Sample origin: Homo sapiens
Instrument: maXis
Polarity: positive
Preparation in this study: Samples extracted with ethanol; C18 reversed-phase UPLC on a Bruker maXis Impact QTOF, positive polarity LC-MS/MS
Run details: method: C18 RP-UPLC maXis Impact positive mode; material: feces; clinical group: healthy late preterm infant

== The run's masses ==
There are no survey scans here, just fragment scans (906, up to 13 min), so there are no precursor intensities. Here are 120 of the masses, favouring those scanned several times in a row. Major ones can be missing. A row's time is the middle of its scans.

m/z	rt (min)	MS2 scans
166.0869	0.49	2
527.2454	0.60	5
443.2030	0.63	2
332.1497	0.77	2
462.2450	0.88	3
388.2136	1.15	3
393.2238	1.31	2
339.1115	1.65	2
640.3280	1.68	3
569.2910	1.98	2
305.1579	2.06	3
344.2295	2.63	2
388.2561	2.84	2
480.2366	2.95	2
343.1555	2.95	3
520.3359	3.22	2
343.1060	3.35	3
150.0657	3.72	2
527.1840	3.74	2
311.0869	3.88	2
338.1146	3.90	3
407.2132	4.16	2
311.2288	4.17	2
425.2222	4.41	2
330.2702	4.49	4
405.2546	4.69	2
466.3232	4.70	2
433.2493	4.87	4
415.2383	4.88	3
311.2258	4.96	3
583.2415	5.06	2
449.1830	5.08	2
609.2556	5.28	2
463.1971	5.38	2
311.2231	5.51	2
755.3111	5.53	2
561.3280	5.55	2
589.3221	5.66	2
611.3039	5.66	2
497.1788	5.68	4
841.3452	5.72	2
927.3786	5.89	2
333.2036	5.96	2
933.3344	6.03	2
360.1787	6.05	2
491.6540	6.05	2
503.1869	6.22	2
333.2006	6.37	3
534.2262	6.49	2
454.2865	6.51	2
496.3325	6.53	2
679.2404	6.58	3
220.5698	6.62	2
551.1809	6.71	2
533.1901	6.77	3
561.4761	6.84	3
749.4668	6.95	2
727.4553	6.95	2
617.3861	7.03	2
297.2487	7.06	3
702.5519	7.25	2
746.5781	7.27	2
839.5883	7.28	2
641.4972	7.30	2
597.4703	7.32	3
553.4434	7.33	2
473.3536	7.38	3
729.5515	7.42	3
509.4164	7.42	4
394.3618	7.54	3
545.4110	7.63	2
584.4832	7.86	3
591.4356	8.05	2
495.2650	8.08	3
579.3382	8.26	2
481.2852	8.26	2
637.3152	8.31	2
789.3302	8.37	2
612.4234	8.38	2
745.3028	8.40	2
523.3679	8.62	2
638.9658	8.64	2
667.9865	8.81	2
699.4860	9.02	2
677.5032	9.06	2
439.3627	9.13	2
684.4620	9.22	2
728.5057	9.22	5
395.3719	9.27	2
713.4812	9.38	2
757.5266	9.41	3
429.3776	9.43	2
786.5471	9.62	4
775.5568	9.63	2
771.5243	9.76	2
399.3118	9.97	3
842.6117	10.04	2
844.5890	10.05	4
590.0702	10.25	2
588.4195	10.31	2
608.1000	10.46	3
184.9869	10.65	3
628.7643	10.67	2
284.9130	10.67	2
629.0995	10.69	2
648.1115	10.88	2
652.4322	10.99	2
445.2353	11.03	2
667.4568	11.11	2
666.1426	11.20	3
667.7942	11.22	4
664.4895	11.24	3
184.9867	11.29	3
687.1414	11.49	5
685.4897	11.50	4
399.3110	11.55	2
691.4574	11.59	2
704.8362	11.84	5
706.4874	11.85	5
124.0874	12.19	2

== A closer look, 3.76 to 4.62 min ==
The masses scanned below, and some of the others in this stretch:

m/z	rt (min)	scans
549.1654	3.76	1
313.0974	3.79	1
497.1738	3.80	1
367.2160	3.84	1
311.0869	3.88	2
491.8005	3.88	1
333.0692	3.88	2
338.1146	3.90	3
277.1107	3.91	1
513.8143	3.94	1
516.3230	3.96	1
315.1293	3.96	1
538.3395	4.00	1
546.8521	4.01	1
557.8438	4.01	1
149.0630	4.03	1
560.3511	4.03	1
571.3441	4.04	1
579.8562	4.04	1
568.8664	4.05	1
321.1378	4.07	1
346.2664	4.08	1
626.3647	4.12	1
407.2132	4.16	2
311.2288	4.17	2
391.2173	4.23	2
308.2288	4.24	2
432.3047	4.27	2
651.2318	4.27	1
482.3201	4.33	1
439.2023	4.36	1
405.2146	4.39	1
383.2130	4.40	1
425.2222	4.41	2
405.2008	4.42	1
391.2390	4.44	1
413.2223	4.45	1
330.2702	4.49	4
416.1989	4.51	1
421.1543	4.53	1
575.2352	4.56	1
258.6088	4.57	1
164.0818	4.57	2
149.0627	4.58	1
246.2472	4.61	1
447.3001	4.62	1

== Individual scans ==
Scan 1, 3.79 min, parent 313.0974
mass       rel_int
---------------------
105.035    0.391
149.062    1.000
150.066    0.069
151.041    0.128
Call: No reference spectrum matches. Ranked ion formulas (unconfirmed): C12H17N4O4S+ 0.23.

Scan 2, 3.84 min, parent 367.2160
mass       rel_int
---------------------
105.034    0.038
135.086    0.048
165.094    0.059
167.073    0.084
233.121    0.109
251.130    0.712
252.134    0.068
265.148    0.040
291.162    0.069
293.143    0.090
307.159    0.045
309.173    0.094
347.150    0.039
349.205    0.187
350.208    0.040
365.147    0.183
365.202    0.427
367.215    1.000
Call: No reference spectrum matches. Ranked ion formulas (unconfirmed): C17H35O6S+ 0.37; C20H32ClN2O2+ 0.09; C18H31N4O2S+ 0.09. Losses from the precursor: H2O to 349.205.

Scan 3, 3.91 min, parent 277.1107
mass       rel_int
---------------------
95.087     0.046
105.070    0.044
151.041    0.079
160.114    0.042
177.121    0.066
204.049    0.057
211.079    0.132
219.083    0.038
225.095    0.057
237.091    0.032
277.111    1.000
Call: Ion formula probably C15H17O5+. This scan alone may not settle the call.

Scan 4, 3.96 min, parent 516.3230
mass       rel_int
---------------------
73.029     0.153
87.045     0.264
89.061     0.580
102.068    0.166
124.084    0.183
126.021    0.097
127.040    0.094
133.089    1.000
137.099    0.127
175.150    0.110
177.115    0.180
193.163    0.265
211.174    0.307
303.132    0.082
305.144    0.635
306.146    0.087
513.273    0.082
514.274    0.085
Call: Ion formula probably C26H46NO9+. This scan alone may not settle the call.
Fragment ions:
73.029: C3H5O2+
87.045: C4H7O2+
89.061: C4H9O2+
127.040: C6H7O3+
175.150: C13H19+

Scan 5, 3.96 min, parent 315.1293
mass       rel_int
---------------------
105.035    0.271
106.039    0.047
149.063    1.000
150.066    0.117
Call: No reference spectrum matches. Ranked ion formulas (unconfirmed): C16H19N4OS+ 0.09.

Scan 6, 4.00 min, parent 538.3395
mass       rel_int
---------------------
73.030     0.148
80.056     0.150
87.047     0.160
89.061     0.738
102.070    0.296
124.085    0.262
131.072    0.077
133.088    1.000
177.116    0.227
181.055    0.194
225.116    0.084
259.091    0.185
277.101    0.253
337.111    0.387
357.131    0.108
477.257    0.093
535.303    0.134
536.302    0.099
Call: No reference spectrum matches. No formula scored well. Low-mass fragments fit 89.061 C4H9O2+, 73.030 C3H5O2+. Possible markers: 89.061 (polyethylene glycol unit).

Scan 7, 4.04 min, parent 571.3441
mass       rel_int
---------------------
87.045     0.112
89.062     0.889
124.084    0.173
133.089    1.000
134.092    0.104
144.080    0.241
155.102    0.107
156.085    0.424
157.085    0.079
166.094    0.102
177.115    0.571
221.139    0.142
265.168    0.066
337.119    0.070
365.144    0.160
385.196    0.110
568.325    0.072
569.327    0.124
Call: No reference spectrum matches. No formula scored well. Low-mass fragments fit 89.062 C4H9O2+, 87.045 C4H7O2+. Possible markers: 89.062 (polyethylene glycol unit).

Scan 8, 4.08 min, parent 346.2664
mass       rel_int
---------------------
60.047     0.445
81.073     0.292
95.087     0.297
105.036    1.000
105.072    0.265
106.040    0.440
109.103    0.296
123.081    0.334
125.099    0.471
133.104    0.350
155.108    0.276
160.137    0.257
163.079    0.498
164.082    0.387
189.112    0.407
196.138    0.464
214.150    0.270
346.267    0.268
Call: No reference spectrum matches. No formula scored well. Low-mass fragments fit 95.087 C7H11+.

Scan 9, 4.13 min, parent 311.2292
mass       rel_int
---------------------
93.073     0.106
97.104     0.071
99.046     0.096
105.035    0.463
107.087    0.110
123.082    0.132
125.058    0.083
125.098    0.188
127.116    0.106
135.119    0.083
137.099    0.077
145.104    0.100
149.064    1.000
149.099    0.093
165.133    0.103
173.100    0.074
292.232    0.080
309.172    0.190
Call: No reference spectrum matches. No formula scored well. Low-mass fragments fit 107.087 C8H11+.

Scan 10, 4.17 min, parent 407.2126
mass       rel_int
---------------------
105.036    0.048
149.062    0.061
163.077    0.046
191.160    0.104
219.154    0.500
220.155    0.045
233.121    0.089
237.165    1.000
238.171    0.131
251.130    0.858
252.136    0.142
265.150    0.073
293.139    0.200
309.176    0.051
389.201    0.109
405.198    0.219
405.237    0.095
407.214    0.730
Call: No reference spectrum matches. Ranked ion formulas (unconfirmed): C22H29F2N2O3+ 0.78. The first would be C22H28F2N2O3 as [M+H]+. Assuming C22H29F2N2O3+: assigned ions: 389.201 C22H27F2N2O2+, 293.139 C17H19F2O2+, 265.150 C15H19F2N2+, 191.160 C11H21F2+, 149.062 C6H10FO3+, 105.036 C4H6FO2+. Losses from the precursor: H2O to 389.201.

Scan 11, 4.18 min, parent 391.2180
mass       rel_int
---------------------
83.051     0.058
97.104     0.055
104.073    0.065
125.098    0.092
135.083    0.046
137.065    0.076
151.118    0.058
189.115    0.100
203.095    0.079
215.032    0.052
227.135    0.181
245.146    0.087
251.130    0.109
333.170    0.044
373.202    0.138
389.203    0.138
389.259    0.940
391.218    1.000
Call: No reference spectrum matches. No formula scored well. Low-mass fragments fit 125.098 C8H13O+, 104.073 C4H10NO2+, 83.051 C5H7O+.

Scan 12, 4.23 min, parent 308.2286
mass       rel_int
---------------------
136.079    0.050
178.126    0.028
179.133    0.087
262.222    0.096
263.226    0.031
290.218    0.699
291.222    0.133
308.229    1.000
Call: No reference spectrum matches. No formula scored well. Losses from the precursor: H2O to 290.218, CH2O2 to 262.222.

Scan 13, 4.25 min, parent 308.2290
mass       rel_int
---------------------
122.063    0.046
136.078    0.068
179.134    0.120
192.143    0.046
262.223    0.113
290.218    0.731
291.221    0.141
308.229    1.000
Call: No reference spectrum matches. No formula scored well. Losses from the precursor: H2O to 290.218, CH2O2 to 262.223.

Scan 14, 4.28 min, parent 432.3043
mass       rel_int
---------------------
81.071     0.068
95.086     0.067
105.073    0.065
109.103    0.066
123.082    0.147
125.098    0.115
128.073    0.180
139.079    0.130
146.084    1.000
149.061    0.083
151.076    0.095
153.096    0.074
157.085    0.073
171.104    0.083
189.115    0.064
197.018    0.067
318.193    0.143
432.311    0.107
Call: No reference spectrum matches. No formula scored well. Low-mass fragments fit 123.082 C8H11O+, 109.103 C8H13+, 95.086 C7H11+, 81.071 C6H9+.

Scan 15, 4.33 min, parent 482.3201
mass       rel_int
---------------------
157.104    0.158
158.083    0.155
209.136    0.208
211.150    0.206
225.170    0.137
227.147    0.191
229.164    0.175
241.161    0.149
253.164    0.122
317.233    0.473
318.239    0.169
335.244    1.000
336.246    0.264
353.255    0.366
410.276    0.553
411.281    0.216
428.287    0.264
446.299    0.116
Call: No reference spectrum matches. No formula scored well. Losses from the precursor: 2 H2O to 446.299, 3 H2O to 428.287.

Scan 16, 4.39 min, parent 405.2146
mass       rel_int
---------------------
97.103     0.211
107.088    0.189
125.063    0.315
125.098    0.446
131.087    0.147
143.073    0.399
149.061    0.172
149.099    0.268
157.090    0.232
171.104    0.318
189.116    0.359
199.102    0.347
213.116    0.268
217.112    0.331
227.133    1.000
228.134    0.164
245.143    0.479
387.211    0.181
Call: Ion formula probably C19H33O9+. This scan alone may not settle the call. Some main peaks are unassigned, so the spectrum may be mixed.

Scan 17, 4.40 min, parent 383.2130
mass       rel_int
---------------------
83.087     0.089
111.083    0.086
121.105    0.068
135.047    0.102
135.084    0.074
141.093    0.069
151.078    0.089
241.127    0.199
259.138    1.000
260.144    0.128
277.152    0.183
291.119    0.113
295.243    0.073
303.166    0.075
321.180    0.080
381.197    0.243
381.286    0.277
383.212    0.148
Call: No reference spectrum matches. No formula scored well. Low-mass fragments fit 83.087 C6H11+.

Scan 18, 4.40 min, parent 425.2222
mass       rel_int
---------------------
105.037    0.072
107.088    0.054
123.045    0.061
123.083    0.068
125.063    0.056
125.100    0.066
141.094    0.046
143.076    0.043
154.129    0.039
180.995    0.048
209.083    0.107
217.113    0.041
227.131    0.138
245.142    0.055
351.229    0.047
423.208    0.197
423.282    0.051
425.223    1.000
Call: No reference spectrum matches. No formula scored well. Low-mass fragments fit 107.088 C8H11+.

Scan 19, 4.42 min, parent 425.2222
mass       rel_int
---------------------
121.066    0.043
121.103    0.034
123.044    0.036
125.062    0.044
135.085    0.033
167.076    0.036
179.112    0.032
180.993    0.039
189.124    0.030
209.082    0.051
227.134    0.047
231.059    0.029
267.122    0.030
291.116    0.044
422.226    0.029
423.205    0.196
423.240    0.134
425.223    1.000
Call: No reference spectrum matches. No formula scored well. Low-mass fragments fit 121.103 C9H13+.

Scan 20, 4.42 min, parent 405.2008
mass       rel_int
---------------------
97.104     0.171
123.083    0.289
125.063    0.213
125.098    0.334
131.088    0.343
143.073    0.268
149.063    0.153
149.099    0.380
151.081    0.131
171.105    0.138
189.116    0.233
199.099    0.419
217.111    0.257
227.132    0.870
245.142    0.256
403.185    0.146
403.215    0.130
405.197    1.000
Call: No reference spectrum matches. No formula scored well.

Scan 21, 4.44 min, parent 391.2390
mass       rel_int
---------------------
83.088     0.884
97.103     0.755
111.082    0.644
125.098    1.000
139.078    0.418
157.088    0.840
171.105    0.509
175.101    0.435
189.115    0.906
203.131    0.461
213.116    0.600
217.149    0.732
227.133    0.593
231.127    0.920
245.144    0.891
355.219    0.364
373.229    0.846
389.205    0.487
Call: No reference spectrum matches. No formula scored well. Losses from the precursor: H2O to 373.229, 2 H2O to 355.219. Low-mass fragments fit 97.103 C7H13+.

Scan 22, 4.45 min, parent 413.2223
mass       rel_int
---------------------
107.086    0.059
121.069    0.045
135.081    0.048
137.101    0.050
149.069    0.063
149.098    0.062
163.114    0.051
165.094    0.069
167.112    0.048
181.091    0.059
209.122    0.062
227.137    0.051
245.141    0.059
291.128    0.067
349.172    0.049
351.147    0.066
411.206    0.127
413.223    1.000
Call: Ion formula probably C21H33O8+. This scan alone may not settle the call.

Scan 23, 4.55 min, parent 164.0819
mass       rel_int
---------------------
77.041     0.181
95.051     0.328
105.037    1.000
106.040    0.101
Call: Ion formula probably C8H10N3O+. Some main peaks are unassigned, so the spectrum may be mixed.

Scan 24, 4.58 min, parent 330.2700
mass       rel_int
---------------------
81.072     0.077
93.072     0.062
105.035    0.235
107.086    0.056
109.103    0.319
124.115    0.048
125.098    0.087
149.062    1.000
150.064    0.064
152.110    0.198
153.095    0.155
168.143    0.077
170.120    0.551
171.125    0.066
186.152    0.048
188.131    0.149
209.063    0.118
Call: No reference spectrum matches. No formula scored well. Low-mass fragments fit 109.103 C8H13+, 107.086 C8H11+, 81.072 C6H9+.

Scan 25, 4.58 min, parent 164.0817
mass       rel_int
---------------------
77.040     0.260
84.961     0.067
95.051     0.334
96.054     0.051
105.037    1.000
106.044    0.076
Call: Ion formula probably C8H10N3O+. Some main peaks are unassigned, so the spectrum may be mixed.

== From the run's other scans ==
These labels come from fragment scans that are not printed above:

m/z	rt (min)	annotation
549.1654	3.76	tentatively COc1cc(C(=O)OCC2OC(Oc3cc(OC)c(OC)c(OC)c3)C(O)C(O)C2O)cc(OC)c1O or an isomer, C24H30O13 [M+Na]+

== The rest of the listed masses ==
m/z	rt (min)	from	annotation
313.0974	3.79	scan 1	no label
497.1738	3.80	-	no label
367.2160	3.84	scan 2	no label
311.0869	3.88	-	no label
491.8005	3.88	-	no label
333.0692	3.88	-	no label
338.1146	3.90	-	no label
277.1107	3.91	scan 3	tentatively C15H17O5+
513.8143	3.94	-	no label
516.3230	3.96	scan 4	tentatively C26H46NO9+
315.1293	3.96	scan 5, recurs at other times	no label (perhaps background, or a peak's tail)
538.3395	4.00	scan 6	no label
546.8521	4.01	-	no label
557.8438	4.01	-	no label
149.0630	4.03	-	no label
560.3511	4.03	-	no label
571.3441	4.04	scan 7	no label
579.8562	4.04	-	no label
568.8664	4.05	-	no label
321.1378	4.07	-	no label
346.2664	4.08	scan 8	no label
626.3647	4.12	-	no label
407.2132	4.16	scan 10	no label
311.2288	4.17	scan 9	no label
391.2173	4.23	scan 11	no label
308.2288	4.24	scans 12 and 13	no label
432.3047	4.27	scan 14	no label
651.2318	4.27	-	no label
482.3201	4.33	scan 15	no label
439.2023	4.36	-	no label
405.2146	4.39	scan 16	tentatively C19H33O9+ (the spectrum may be mixed)
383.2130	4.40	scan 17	no label
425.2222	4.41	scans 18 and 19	no label
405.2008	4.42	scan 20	no label
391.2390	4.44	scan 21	no label
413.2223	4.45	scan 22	tentatively C21H33O8+
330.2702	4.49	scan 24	no label
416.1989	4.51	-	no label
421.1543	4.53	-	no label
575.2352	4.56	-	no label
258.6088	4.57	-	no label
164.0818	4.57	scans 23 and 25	tentatively C8H10N3O+ (the spectrum may be mixed)
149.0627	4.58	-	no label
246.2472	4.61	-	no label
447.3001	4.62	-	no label